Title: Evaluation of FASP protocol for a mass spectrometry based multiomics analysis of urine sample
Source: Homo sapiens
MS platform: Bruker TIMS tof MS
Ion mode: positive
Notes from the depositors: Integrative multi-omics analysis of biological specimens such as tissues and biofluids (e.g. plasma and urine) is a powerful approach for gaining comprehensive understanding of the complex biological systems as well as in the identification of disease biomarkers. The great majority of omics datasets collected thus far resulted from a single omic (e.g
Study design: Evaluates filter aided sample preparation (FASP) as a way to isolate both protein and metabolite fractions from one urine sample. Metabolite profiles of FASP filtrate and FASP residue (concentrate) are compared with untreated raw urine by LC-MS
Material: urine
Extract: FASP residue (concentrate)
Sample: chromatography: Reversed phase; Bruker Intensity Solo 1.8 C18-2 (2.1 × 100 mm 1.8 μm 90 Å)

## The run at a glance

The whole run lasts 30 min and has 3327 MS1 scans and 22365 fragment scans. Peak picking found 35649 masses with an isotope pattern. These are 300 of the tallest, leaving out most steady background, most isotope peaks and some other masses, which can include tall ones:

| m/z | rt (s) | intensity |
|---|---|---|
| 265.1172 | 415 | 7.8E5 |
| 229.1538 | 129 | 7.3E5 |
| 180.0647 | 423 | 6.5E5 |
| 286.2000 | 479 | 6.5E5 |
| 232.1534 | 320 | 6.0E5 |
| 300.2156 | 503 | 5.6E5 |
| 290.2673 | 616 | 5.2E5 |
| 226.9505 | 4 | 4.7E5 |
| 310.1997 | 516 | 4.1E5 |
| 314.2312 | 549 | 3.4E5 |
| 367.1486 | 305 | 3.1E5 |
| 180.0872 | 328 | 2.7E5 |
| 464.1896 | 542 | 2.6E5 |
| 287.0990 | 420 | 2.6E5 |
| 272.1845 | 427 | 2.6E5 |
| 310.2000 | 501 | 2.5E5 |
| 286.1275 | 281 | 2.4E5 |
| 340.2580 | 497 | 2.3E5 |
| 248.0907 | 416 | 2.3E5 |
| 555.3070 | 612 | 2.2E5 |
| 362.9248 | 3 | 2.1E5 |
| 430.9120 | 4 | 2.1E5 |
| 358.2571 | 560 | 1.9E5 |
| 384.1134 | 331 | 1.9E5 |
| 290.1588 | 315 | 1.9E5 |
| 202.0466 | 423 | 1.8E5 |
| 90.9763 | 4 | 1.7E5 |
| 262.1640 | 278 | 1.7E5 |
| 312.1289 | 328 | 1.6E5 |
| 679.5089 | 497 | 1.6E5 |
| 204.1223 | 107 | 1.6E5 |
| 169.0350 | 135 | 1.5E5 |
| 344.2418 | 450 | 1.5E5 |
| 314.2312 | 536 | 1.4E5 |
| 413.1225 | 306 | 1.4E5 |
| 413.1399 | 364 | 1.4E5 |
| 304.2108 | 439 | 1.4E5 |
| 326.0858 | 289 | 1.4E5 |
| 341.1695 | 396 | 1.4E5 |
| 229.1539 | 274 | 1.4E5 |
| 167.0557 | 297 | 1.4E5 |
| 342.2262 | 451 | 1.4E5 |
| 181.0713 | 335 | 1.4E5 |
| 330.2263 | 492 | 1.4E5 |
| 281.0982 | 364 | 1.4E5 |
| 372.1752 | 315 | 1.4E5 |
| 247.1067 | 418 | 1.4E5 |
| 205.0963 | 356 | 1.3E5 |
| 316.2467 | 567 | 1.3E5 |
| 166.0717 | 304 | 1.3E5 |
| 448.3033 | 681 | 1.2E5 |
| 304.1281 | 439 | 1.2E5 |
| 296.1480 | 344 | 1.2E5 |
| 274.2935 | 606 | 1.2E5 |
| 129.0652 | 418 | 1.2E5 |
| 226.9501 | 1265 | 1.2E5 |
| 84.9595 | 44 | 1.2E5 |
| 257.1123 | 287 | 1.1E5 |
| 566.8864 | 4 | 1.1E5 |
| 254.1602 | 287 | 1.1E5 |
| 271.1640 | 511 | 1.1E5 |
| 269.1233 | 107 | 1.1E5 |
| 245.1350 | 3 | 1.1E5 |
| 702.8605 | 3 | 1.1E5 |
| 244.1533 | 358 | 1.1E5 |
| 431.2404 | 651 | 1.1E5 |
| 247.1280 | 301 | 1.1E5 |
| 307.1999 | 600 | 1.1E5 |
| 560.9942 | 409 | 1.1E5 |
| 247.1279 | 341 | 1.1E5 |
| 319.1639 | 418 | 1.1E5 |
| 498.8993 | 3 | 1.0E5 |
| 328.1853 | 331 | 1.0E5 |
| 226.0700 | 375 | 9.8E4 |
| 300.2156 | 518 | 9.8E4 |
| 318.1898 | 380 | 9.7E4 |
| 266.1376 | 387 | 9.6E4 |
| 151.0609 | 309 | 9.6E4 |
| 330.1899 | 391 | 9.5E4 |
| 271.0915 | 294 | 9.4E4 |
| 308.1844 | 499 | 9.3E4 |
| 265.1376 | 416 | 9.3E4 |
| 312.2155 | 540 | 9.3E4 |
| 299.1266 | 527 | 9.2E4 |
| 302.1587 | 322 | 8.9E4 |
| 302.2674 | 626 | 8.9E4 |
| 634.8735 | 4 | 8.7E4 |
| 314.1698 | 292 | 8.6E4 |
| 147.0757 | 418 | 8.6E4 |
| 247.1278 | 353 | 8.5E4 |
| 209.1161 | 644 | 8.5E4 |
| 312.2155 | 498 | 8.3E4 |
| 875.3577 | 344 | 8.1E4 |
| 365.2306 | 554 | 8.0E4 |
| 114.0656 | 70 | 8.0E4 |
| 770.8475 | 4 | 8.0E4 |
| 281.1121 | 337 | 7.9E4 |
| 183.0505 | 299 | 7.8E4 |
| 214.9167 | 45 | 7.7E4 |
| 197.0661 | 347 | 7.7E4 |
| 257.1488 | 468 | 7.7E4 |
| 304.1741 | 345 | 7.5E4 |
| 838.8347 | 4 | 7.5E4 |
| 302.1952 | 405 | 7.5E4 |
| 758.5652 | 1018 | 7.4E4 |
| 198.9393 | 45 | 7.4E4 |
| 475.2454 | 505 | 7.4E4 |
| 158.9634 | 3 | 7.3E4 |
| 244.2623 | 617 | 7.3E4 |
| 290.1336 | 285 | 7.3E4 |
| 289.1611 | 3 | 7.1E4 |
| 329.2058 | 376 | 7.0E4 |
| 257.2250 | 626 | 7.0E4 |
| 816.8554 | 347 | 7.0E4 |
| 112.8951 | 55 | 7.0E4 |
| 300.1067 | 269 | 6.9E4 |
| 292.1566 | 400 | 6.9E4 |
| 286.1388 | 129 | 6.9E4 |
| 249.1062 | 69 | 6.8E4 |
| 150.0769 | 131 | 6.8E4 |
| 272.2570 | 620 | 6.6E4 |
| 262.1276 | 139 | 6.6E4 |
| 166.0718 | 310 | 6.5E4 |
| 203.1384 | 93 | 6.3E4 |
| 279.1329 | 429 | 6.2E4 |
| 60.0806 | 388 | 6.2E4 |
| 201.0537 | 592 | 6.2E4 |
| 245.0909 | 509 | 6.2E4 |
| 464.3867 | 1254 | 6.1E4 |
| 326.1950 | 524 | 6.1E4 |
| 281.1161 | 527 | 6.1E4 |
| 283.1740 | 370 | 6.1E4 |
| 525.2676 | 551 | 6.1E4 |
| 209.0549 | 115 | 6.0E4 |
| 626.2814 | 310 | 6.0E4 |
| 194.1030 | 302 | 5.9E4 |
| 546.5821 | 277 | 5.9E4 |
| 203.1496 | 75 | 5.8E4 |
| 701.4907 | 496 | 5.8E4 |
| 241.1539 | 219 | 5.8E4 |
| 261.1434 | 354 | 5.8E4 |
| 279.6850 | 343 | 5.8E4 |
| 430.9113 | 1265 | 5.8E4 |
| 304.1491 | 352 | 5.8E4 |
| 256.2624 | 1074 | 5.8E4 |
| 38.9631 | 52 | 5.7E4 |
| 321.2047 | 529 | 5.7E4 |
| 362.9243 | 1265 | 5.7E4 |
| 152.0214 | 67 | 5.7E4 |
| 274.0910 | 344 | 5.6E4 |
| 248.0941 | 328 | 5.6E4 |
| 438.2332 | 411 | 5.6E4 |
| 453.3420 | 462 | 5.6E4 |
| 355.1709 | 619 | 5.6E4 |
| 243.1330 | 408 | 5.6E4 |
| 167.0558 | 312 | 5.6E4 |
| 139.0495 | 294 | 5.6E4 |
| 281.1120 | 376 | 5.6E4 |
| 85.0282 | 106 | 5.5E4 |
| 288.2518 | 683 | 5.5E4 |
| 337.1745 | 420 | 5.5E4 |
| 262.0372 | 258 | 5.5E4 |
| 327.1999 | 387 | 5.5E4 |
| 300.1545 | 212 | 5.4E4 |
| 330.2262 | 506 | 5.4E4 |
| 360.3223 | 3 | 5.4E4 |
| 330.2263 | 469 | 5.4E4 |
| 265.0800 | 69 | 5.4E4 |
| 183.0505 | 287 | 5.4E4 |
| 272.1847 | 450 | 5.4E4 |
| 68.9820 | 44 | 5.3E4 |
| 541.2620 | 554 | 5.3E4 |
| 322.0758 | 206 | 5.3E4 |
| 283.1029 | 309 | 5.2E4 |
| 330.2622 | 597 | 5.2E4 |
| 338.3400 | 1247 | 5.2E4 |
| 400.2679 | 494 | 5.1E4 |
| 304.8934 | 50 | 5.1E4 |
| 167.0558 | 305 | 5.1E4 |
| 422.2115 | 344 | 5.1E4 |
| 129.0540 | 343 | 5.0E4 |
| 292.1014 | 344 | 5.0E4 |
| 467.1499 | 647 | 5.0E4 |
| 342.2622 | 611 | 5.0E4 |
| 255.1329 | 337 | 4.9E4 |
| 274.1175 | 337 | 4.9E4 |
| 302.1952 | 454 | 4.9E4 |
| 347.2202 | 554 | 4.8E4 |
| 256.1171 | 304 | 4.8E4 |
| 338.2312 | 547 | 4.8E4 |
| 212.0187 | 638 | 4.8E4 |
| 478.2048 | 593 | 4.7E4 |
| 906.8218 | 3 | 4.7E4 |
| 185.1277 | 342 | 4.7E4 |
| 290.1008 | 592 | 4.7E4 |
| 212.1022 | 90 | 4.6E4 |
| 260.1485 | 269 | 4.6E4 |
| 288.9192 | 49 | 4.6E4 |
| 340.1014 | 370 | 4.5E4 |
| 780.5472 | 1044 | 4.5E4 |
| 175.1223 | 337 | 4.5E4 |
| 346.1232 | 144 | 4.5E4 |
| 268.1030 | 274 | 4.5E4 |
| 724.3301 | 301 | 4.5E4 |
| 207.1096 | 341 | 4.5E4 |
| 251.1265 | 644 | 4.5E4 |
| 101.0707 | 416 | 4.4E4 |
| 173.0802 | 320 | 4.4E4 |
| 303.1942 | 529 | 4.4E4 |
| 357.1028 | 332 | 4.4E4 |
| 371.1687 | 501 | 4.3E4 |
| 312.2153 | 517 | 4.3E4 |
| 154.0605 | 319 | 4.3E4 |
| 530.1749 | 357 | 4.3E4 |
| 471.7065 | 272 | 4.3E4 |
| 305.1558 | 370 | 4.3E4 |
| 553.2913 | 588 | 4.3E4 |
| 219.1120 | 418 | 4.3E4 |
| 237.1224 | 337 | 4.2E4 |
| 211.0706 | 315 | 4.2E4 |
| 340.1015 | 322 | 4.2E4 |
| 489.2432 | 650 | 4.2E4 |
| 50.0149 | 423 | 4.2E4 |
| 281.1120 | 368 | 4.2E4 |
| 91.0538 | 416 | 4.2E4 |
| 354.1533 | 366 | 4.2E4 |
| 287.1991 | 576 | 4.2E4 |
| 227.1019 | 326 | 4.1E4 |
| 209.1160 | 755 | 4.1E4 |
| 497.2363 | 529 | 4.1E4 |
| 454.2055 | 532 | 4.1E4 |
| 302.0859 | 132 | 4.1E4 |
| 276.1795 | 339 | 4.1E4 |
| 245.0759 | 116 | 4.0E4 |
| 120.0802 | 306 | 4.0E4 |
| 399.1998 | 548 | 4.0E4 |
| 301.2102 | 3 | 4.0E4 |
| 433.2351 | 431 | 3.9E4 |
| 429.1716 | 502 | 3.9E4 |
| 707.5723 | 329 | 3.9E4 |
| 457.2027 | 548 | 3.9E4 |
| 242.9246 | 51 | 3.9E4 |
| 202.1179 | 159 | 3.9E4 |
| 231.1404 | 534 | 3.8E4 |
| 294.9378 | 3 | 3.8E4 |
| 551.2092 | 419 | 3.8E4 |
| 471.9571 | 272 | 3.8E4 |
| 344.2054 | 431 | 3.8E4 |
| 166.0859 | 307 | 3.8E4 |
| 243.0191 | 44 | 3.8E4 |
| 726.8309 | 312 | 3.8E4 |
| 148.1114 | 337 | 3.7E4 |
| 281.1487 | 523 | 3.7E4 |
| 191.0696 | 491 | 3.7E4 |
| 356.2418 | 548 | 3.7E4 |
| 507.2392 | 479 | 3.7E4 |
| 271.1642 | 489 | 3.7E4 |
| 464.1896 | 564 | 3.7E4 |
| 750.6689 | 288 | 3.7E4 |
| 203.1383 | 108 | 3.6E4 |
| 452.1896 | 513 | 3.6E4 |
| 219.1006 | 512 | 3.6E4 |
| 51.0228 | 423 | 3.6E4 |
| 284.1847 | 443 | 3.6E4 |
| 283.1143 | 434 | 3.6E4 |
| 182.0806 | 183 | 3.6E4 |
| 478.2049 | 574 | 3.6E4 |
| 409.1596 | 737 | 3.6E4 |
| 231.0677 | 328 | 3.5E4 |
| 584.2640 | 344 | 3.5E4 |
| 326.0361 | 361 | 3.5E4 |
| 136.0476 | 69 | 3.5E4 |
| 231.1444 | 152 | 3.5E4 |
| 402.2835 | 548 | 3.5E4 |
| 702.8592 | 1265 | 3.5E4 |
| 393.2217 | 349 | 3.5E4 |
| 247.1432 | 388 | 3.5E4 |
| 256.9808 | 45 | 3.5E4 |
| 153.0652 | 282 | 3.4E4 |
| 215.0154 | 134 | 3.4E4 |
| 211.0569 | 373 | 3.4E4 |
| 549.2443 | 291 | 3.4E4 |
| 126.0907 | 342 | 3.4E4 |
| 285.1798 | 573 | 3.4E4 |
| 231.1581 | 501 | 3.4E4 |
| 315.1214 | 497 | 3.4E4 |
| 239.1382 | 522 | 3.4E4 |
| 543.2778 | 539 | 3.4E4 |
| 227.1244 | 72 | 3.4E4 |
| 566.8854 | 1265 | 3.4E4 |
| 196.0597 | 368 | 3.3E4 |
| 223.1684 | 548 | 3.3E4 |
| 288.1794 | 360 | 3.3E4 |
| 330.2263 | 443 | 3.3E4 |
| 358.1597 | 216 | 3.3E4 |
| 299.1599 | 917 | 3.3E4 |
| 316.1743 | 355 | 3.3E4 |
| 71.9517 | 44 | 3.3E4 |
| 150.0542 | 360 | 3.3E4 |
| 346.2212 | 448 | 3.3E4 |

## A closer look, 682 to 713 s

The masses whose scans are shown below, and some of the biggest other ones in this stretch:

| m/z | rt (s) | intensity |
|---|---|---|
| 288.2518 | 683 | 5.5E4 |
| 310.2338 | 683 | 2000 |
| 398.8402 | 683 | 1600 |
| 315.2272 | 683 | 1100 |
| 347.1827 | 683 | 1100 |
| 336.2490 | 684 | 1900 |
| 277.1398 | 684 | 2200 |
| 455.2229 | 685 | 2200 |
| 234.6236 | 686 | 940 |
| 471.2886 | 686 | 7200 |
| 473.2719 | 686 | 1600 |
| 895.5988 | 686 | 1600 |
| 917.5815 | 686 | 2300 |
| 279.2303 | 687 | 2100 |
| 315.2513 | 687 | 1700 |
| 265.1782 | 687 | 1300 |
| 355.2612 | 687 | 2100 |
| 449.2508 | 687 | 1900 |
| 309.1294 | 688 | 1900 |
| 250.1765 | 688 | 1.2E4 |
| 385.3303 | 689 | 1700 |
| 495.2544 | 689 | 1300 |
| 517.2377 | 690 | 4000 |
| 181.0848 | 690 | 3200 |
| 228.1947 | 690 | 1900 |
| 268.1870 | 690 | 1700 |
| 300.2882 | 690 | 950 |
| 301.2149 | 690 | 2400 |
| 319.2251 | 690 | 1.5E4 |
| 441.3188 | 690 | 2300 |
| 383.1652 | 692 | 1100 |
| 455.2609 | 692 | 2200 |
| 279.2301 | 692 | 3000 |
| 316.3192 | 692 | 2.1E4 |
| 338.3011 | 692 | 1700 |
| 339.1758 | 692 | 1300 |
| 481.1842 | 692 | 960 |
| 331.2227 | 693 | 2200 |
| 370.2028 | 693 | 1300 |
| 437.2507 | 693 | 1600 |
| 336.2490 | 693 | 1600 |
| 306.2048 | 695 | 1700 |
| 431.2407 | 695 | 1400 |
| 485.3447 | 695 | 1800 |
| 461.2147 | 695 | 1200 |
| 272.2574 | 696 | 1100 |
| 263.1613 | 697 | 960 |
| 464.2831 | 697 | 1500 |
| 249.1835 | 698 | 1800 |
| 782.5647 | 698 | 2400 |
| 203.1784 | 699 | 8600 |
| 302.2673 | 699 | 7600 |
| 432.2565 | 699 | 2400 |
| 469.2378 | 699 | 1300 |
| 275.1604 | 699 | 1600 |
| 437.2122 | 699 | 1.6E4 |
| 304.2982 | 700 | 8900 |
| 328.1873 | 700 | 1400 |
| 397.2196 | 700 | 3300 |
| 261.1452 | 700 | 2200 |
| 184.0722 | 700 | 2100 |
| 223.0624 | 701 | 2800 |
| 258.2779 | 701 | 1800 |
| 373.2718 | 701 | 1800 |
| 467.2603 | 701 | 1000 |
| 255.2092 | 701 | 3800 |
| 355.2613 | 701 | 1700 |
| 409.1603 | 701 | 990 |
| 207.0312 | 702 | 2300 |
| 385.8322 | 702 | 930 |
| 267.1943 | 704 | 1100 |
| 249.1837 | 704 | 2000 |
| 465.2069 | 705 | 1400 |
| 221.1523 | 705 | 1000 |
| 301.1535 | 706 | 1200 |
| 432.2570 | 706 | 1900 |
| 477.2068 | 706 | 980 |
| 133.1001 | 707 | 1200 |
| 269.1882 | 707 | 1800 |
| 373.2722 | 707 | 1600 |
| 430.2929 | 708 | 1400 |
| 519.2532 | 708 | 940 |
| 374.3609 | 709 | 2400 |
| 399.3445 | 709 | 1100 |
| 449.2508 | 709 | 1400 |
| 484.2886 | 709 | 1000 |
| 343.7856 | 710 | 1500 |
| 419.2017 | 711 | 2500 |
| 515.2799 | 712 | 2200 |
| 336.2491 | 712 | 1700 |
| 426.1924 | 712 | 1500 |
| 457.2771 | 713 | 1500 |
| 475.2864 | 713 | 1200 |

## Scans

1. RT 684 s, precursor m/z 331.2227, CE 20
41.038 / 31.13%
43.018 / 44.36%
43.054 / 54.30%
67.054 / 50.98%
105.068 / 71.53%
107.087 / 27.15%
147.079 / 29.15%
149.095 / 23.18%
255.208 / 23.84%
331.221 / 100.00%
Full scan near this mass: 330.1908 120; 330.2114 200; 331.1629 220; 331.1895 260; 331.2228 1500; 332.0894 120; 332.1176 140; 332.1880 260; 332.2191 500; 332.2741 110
By mass alone: 149.095 C10H13O+, 67.054 C5H7+, 43.054 C3H7+, 43.018 C2H3O+, 41.038 C3H5+.

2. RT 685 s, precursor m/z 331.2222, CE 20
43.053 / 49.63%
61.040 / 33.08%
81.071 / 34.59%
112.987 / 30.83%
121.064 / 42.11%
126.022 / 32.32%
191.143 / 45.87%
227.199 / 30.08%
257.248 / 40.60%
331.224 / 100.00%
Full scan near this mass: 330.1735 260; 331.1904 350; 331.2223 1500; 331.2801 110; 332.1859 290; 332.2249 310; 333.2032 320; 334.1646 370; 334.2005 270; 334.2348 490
By mass alone: 121.064 C8H9O+.

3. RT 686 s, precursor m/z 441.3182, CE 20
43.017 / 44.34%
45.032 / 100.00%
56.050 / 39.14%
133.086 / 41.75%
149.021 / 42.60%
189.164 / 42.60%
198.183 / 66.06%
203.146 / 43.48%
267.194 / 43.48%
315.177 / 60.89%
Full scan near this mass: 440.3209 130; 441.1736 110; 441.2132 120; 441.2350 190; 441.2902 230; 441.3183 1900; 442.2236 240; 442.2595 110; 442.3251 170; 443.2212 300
By mass alone: 133.086 C6H13O3+, 56.050 C3H6N+, 43.017 C2H3O+.

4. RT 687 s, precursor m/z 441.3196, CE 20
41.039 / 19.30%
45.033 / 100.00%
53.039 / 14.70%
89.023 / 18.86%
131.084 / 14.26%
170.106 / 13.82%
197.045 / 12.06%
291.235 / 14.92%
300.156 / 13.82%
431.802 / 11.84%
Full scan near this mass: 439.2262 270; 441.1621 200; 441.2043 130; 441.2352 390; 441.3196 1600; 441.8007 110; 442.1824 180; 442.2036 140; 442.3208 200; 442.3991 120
Tentative formulas, best first: C25H45O6+ 0.65. The first would be C25H44O6 as [M+H]+. If C25H45O6+: peaks explained: 131.084 C10H11+, 89.023 C3H5O3+, 53.039 C4H5+, 45.033 C2H5O+, 41.039 C3H5+.

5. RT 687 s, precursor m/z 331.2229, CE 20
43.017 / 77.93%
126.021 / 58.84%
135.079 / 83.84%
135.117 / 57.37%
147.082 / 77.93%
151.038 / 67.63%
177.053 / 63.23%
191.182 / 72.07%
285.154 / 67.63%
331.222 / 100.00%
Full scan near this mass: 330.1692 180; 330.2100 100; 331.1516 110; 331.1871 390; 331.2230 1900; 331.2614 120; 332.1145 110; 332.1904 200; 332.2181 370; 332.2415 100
By mass alone: 135.117 C10H15+.

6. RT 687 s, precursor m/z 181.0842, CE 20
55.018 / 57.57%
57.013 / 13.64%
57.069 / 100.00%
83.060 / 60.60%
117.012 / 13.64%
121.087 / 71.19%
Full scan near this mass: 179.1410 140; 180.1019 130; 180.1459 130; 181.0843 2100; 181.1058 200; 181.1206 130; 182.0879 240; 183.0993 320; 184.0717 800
By mass alone: 55.018 C3H3O+.

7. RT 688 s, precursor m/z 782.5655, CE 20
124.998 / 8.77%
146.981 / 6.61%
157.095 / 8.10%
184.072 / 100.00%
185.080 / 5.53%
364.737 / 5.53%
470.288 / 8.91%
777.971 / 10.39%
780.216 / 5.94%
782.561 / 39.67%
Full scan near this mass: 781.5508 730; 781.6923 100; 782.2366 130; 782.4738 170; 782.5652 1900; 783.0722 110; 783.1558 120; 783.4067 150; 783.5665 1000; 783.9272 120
Probably PC 36:4, C44H80NO8P, as [M+H]+.
Annotated peaks:
- 184.072 = C5H15NO4P+
- 185.080 = C9H13O4+
- 782.561 = C44H81NO8P+ precursor

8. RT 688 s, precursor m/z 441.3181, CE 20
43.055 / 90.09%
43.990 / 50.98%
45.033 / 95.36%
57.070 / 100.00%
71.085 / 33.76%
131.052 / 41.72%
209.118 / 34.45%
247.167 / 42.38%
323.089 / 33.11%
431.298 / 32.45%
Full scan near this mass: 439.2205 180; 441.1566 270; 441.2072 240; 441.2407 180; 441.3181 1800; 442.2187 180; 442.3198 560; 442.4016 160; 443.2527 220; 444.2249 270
By mass alone: 45.033 C2H5O+.

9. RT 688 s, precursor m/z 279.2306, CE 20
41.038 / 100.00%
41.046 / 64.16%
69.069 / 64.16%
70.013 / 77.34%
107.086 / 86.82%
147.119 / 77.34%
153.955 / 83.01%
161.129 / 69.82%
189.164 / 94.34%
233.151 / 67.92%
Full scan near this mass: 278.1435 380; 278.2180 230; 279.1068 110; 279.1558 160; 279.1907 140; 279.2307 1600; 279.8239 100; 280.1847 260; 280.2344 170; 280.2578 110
Ion formula probably C18H31O2+. Possibly formed in the source. Some main peaks are unassigned, so the spectrum may be mixed.

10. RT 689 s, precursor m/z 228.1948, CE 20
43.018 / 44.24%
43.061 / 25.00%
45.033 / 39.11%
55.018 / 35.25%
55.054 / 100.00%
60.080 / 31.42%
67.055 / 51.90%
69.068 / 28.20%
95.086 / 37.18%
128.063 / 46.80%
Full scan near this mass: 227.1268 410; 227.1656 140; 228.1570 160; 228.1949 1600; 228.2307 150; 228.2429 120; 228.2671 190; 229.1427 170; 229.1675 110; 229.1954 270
Ion formula probably C13H26NO2+.
Annotated peaks:
- 43.018 = C2H3O+
- 45.033 = C2H5O+
- 55.018 = C3H3O+
- 55.054 = C4H7+
- 60.080 = C3H10N+
- 67.055 = C5H7+
- 95.086 = C7H11+

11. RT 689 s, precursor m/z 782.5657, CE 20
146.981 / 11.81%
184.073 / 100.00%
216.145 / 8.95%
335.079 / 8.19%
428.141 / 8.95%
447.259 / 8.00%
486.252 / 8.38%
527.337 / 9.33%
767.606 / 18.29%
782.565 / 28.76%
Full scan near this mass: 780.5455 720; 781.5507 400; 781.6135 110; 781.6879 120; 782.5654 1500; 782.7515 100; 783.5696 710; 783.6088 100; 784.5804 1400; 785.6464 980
Probably PC 36:4, C44H80NO8P, as [M+H]+.
Annotated peaks:
- 184.073 = C5H15NO4P+
- 782.565 = C44H81NO8P+ precursor

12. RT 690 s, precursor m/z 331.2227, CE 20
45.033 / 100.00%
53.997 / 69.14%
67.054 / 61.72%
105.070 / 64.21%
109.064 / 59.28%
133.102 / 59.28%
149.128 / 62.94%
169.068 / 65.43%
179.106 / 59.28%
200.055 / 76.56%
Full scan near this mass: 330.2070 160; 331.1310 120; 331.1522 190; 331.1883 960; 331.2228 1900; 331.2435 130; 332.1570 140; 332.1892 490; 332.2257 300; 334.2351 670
By mass alone: 149.128 C6H17N2O2+, 109.064 C7H9O+, 105.070 C8H9+, 67.054 C5H7+, 45.033 C2H5O+.

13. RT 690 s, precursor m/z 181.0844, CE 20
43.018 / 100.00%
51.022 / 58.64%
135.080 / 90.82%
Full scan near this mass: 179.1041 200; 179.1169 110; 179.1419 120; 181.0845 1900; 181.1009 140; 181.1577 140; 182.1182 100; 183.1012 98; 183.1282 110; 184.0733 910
The ion is C10H13O3+. A better scan would help confirm this.
Possible structures (probability):
- 4-[(3R,4Z)-4-ethylidene-5-oxooxolan-3-yl]but-2-enal, CC=C1C(=O)OCC1CC=CC=O as [M+H]+: 0.16
- Stagonolide d, CC1OC(=O)CCC(O)C=CC2OC12 as [M+H-H2O]+: 0.10
- 4-ethyl-3-hydroxy-6-propenyl-2H-pyran-2-one, CC=Cc1cc(CC)c(O)c(=O)o1 as [M+H]+: 0.09
- something else: 0.65
Annotated peaks:
- 43.018 = C2H3O+
- 51.022 = C4H3+
- 135.080 = C9H11O+ loss of CH2O2

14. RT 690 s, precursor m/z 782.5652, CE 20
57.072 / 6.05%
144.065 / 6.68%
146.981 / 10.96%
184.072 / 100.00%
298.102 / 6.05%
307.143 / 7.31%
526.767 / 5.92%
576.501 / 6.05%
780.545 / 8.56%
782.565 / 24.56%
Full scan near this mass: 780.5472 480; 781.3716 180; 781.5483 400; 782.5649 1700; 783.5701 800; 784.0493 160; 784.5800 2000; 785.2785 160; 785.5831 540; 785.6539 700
Ion C44H81NO8P+, likely [M+H]+ of C44H80NO8P; structure open. Likely class: Glycerophospholipids.
Annotated peaks:
- 144.065 = C6H10NO3+
- 184.072 = C5H15NO4P+
- 307.143 = C17H24O3P+
- 782.565 = C44H81NO8P+ precursor

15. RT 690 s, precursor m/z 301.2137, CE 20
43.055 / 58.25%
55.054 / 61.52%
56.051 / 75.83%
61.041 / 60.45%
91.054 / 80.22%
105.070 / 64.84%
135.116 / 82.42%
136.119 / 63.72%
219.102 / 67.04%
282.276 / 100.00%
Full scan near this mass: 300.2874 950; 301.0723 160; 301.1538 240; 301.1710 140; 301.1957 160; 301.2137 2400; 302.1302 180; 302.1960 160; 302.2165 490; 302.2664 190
Ion formula probably C20H29O2+. A better scan would help confirm this.

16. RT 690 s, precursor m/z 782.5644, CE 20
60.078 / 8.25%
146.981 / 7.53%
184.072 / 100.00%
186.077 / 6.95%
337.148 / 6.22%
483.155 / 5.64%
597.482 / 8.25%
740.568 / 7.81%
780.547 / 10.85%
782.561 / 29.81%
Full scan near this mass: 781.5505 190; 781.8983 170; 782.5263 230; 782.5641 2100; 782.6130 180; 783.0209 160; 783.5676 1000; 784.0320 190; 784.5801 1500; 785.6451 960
Ion formula probably C42H82NNaO8P+. Likely class: Glycerophospholipids.
Annotated peaks:
- 146.981 = C2H5NaO4P+
- 782.561 = C42H82NNaO8P+ precursor

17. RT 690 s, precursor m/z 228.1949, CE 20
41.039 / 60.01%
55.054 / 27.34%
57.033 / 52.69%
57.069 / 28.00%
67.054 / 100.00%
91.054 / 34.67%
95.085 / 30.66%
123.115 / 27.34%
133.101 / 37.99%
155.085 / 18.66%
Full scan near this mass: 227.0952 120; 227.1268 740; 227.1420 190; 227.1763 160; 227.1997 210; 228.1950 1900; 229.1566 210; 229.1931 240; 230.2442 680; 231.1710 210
The ion is C13H26NO2+.
Annotated peaks:
- 41.039 = C3H5+
- 55.054 = C4H7+
- 57.033 = C3H5O+
- 57.069 = C4H9+
- 67.054 = C5H7+
- 91.054 = C7H7+
- 95.085 = C7H11+
- 133.101 = C10H13+

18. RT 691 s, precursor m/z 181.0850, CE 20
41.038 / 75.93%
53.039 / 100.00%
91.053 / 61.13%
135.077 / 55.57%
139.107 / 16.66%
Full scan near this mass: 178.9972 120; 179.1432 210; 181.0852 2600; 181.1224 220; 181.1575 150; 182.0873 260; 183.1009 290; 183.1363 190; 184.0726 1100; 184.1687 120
The ion is C10H13O3+.
Possible structures (probability):
- 4-[(3R,4Z)-4-ethylidene-5-oxooxolan-3-yl]but-2-enal, CC=C1C(=O)OCC1CC=CC=O as [M+H]+: 0.18
- Stagonolide d, CC1OC(=O)CCC(O)C=CC2OC12 as [M+H-H2O]+: 0.11
- 4-ethyl-3-hydroxy-6-propenyl-2H-pyran-2-one, CC=Cc1cc(CC)c(O)c(=O)o1 as [M+H]+: 0.10
- something else: 0.61
Annotated peaks:
- 41.038 = C3H5+
- 53.039 = C4H5+

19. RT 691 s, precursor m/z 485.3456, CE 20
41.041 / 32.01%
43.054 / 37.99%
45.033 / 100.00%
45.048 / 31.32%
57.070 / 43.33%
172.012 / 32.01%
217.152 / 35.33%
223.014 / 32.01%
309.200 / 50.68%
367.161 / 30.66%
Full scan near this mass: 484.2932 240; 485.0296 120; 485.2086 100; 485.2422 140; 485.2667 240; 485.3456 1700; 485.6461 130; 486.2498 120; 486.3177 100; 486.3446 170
By mass alone: 57.070 C4H9+, 45.033 C2H5O+, 43.054 C3H7+.

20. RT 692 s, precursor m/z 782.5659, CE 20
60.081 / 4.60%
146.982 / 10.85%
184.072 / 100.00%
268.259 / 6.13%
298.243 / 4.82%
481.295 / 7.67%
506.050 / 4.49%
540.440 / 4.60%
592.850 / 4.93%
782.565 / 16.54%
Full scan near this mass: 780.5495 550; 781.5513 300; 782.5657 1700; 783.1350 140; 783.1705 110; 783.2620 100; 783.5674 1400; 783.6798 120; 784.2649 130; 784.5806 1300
Probably PC 36:4, C44H80NO8P, as [M+H]+.
Annotated peaks:
- 60.081 = C3H10N+
- 184.072 = C5H15NO4P+
- 540.440 = C35H58NO3+
- 782.565 = C44H81NO8P+ precursor

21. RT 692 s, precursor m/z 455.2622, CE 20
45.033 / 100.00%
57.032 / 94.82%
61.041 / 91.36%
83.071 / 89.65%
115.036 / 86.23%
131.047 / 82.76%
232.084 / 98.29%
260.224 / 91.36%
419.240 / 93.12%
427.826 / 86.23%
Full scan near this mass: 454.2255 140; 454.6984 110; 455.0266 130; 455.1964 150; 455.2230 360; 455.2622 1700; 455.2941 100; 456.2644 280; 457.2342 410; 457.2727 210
By mass alone: 45.033 C2H5O+.

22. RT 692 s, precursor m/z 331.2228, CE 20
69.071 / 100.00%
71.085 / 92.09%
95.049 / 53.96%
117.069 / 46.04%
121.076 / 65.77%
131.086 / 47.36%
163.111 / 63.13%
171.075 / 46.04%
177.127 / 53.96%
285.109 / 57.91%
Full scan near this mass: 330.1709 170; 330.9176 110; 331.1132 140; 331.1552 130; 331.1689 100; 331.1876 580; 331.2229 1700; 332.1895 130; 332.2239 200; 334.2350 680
By mass alone: 171.075 C7H11N2O3+, 163.111 C11H15O+, 95.049 C6H7O+, 71.085 C5H11+.

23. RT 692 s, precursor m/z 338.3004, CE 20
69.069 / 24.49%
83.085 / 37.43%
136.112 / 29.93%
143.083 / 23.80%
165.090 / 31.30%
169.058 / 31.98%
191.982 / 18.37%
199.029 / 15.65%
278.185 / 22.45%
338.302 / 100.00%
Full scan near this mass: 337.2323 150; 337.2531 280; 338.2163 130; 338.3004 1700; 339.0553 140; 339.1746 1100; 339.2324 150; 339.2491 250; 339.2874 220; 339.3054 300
Ion formula probably C19H41NNaO2+. This ion alone may not settle the call.

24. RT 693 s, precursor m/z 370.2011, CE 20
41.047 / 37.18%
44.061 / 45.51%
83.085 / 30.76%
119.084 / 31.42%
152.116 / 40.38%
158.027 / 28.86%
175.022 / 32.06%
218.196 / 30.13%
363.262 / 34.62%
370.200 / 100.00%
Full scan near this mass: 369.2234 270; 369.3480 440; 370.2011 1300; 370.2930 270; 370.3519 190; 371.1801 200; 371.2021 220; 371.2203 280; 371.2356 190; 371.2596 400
By mass alone: 83.085 C6H11+.

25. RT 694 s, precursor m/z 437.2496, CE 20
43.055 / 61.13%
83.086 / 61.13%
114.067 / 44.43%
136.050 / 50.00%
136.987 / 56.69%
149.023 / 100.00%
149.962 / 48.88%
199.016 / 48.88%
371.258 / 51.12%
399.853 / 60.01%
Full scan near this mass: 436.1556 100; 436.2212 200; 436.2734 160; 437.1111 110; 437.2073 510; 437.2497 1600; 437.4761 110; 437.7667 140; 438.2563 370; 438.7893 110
By mass alone: 43.055 C3H7+.

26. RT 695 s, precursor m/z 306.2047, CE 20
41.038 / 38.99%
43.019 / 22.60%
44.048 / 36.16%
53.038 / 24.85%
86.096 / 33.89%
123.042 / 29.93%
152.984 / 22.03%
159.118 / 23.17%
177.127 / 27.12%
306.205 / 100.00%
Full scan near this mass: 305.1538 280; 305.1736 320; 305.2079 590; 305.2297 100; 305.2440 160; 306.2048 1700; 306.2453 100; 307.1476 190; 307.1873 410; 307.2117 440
Ion formula probably C18H28NO3+. A better scan would help confirm this.
Annotated peaks:
- 41.038 = C3H5+
- 43.019 = C2H3O+
- 44.048 = C2H6N+
- 53.038 = C4H5+
- 86.096 = C5H12N+
- 177.127 = C12H17O+
- 306.205 = C18H28NO3+ precursor

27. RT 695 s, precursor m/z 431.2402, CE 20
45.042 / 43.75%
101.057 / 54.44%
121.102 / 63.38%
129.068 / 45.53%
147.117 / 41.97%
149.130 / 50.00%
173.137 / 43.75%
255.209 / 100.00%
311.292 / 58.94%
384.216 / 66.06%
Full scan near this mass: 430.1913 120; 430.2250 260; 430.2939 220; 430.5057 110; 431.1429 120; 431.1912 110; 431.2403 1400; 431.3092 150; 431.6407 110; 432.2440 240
Ion formula probably C25H35O6+. This ion alone may not settle the call. Some main peaks are unassigned, so the spectrum may be mixed.

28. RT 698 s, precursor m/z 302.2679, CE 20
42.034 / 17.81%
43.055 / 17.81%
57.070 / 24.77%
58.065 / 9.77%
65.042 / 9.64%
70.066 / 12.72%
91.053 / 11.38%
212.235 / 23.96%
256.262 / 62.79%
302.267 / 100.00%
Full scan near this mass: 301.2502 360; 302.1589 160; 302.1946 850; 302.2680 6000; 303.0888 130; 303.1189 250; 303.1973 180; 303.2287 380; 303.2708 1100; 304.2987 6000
The ion is C17H36NO3+. Likely class: Carboxylic acids and derivatives.
Annotated peaks:
- 42.034 = C2H4N+
- 43.055 = C3H7+
- 57.070 = C4H9+
- 58.065 = C3H8N+
- 70.066 = C4H8N+
- 91.053 = C7H7+
- 256.262 = C16H34NO+ loss of CH2O2
- 302.267 = C17H36NO3+ precursor

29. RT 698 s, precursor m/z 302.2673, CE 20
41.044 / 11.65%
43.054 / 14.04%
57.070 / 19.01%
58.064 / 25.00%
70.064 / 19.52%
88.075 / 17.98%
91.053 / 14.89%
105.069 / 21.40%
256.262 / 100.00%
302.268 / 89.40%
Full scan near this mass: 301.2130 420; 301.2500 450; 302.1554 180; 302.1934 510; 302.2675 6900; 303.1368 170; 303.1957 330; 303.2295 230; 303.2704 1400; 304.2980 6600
The ion is C17H36NO3+. Likely class: Carboxylic acids and derivatives.
Annotated peaks:
- 43.054 = C3H7+
- 57.070 = C4H9+
- 58.064 = C3H8N+
- 70.064 = C4H8N+
- 88.075 = C4H10NO+
- 91.053 = C7H7+
- 105.069 = C8H9+
- 256.262 = C16H34NO+ loss of CH2O2
- 302.268 = C17H36NO3+ precursor

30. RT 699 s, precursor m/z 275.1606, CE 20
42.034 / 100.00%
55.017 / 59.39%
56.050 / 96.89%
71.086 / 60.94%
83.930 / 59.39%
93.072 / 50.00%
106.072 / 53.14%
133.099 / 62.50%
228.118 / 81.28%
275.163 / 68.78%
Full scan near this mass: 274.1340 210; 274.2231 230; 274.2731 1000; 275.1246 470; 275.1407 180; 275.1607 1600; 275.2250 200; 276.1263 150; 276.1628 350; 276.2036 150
By mass alone: 55.017 C3H3O+, 42.034 C2H4N+.

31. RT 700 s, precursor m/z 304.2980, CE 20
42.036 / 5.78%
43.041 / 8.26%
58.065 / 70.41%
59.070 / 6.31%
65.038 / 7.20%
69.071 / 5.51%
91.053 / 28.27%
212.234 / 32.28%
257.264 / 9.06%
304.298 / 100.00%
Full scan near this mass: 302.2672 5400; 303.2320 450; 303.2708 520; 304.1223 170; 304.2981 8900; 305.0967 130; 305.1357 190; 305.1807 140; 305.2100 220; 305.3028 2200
The ion is C21H38N+. Likely class: Benzene and substituted derivatives.
Annotated peaks:
- 58.065 = C3H8N+
- 65.038 = C5H5+
- 69.071 = C5H9+
- 91.053 = C7H7+
- 304.298 = C21H38N+ precursor

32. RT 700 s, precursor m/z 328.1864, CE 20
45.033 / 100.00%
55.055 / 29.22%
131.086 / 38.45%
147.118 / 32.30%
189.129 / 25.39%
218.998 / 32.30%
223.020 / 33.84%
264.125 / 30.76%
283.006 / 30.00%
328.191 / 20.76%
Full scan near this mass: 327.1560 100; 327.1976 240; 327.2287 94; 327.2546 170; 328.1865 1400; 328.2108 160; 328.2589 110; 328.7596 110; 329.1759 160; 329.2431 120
Ion formula probably C18H27NNaO3+. This ion alone may not settle the call.

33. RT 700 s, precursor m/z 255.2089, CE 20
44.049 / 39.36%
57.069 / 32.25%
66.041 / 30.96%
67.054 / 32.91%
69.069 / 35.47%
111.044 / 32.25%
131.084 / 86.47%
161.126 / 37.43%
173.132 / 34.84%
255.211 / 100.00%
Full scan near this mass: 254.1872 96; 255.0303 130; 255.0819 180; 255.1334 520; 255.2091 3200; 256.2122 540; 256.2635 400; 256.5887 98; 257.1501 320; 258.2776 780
Ion formula probably C19H27+. This ion alone may not settle the call.
Annotated peaks:
- 57.069 = C4H9+
- 67.054 = C5H7+
- 69.069 = C5H9+
- 131.084 = C10H11+
- 173.132 = C13H17+ loss of C6H10
- 255.211 = C19H27+ precursor

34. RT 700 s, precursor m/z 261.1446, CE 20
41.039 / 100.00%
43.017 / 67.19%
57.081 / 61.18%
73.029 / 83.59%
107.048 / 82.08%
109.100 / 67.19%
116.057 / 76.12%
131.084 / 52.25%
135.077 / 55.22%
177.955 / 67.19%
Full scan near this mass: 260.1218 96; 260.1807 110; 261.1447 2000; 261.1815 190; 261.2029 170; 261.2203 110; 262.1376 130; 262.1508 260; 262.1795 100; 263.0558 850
By mass alone: 73.029 C3H5O2+, 43.017 C2H3O+.

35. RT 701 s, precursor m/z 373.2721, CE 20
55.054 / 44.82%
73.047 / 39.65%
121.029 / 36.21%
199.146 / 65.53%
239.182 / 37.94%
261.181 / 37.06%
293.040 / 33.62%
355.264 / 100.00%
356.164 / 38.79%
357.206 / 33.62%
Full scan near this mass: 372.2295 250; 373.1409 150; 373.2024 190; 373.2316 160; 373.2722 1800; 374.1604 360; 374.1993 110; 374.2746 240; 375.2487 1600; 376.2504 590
Ion formula probably C24H37O3+. Some main peaks are unassigned, so the spectrum may be mixed.

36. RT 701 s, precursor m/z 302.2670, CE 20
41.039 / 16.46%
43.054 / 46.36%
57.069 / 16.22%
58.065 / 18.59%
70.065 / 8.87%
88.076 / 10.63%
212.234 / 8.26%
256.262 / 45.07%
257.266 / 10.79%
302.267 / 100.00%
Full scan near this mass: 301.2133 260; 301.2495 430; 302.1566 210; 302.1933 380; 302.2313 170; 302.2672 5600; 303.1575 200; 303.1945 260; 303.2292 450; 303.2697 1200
Ion formula probably C17H36NO3+.
Annotated peaks:
- 41.039 = C3H5+
- 43.054 = C3H7+
- 57.069 = C4H9+
- 58.065 = C3H8N+
- 70.065 = C4H8N+
- 256.262 = C16H34NO+ loss of CH2O2
- 302.267 = C17H36NO3+ precursor

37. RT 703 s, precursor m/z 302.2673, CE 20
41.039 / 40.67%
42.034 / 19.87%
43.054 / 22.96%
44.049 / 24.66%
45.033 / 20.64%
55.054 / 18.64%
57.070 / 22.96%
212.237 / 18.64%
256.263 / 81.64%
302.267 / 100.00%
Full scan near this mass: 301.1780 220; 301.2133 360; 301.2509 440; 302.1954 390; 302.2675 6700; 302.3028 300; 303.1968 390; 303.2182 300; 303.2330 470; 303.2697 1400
Ion C17H36NO3+, likely [M+H]+ of C17H35NO3; structure open.
Annotated peaks:
- 41.039 = C3H5+
- 42.034 = C2H4N+
- 43.054 = C3H7+
- 44.049 = C2H6N+
- 45.033 = C2H5O+
- 55.054 = C4H7+
- 57.070 = C4H9+
- 212.237 = C14H30N+ loss of C3H6O3
- 256.263 = C16H34NO+ loss of CH2O2
- 302.267 = C17H36NO3+ precursor

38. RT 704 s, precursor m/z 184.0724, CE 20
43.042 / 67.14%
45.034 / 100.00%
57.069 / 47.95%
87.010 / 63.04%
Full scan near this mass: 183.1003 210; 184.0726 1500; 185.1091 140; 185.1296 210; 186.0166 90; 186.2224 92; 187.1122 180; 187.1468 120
Ion formula probably C5H15NO4P+. Possibly formed in the source.
Annotated peaks:
- 45.034 = C2H5O+

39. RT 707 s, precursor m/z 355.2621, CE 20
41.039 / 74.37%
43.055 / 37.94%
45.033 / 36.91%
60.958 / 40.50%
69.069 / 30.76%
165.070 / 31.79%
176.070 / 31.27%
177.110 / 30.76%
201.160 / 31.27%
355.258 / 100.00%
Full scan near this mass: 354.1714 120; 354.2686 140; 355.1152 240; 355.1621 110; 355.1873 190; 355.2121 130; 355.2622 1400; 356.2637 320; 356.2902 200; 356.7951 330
By mass alone: 69.069 C5H9+, 43.055 C3H7+, 41.039 C3H5+.

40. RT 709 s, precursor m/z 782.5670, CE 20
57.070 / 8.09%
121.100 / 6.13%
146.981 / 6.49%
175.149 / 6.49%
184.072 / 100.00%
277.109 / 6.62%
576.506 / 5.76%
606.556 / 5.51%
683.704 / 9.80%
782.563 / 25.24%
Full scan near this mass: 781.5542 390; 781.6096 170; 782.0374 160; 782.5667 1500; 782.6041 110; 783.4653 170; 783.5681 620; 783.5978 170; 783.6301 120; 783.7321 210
Ion C44H81NO8P+, likely [M+H]+ of C44H80NO8P; structure open. Likely class: Glycerophospholipids.
Annotated peaks:
- 57.070 = C4H9+
- 121.100 = C9H13+
- 184.072 = C5H15NO4P+
- 782.563 = C44H81NO8P+ precursor

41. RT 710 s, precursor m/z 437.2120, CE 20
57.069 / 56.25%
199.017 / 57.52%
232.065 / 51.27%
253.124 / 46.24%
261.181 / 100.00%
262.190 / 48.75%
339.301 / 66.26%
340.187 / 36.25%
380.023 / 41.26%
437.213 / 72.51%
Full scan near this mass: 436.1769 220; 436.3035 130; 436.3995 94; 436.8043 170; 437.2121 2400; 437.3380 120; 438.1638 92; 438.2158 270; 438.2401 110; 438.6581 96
Ion formula probably C21H34NaO8+. This ion alone may not settle the call.

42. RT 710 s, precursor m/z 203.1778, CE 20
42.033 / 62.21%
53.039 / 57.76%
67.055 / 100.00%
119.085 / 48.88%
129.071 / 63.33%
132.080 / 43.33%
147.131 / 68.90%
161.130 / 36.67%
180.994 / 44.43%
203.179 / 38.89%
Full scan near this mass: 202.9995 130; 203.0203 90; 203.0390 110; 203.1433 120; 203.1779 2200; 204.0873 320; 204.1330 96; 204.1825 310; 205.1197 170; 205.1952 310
By mass alone: 119.085 C9H11+, 53.039 C4H5+.

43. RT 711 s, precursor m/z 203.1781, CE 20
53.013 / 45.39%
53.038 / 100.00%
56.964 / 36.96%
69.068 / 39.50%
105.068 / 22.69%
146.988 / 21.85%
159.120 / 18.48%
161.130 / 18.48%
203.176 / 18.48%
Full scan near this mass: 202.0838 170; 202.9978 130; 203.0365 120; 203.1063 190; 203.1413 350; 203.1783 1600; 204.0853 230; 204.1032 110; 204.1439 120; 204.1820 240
Ion formula probably C15H23+. This ion alone may not settle the call. Some main peaks are unassigned, so the spectrum may be mixed.

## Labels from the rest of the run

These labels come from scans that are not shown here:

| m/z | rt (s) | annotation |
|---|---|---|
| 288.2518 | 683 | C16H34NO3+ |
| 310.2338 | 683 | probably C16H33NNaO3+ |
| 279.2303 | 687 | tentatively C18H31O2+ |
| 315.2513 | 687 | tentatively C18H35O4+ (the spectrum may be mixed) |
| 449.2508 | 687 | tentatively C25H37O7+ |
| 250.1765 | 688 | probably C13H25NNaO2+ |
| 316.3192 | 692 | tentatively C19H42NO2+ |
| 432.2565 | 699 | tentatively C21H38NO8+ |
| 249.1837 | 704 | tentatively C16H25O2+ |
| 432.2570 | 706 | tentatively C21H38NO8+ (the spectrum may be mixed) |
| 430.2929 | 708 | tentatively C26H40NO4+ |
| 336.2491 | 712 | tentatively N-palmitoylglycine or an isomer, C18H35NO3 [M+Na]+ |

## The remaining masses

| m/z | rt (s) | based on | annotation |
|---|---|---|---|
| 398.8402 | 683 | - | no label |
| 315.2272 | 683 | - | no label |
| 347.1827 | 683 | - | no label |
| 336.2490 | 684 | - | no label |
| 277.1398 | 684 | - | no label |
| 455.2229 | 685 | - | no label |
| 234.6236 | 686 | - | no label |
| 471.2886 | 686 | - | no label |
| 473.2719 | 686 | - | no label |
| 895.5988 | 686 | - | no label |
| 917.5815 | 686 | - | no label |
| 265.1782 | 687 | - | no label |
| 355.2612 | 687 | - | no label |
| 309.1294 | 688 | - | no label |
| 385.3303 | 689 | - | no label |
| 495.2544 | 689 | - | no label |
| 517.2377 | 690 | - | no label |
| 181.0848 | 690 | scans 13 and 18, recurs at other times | probably C10H13O3+ (perhaps background, or a peak's tail) |
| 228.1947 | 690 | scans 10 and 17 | tentatively C13H26NO2+ |
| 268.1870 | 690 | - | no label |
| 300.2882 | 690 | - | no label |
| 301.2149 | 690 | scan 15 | tentatively C20H29O2+ |
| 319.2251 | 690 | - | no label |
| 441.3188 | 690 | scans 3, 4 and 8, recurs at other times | no label (perhaps background, or a peak's tail) |
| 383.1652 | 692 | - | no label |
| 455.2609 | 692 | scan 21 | no label |
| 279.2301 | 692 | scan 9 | tentatively C18H31O2+ (the spectrum may be mixed) |
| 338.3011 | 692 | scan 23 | tentatively C19H41NNaO2+ |
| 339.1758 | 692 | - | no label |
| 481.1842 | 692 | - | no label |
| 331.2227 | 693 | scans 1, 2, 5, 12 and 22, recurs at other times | no label (perhaps background, or a peak's tail) |
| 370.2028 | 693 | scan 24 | no label |
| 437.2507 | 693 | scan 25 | no label |
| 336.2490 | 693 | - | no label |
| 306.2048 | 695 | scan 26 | tentatively C18H28NO3+ |
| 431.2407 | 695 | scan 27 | tentatively C25H35O6+ (the spectrum may be mixed) |
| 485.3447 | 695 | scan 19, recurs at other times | no label (perhaps background, or a peak's tail) |
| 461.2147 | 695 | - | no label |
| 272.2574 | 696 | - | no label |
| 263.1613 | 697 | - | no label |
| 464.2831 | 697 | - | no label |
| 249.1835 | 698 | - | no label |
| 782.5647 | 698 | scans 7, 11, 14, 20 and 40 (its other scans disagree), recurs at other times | likely PC 36:4, C44H80NO8P [M+H]+ (perhaps background, or a peak's tail) |
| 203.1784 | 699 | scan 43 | tentatively C15H23+ (the spectrum may be mixed) |
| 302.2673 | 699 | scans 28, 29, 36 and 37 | probably C17H35NO3 [M+H]+ |
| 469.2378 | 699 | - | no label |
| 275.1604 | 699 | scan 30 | no label |
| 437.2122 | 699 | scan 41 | tentatively C21H34NaO8+ |
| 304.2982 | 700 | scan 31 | C21H38N+ |
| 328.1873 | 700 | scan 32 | tentatively C18H27NNaO3+ |
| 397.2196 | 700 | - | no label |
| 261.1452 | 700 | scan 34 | no label |
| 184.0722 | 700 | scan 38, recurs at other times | tentatively C5H15NO4P+ (perhaps background, or a peak's tail) |
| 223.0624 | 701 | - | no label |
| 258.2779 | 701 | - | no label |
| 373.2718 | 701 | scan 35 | tentatively C24H37O3+ (the spectrum may be mixed) |
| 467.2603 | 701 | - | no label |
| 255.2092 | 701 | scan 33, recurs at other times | tentatively C19H27+ (perhaps background, or a peak's tail) |
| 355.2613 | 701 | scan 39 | no label |
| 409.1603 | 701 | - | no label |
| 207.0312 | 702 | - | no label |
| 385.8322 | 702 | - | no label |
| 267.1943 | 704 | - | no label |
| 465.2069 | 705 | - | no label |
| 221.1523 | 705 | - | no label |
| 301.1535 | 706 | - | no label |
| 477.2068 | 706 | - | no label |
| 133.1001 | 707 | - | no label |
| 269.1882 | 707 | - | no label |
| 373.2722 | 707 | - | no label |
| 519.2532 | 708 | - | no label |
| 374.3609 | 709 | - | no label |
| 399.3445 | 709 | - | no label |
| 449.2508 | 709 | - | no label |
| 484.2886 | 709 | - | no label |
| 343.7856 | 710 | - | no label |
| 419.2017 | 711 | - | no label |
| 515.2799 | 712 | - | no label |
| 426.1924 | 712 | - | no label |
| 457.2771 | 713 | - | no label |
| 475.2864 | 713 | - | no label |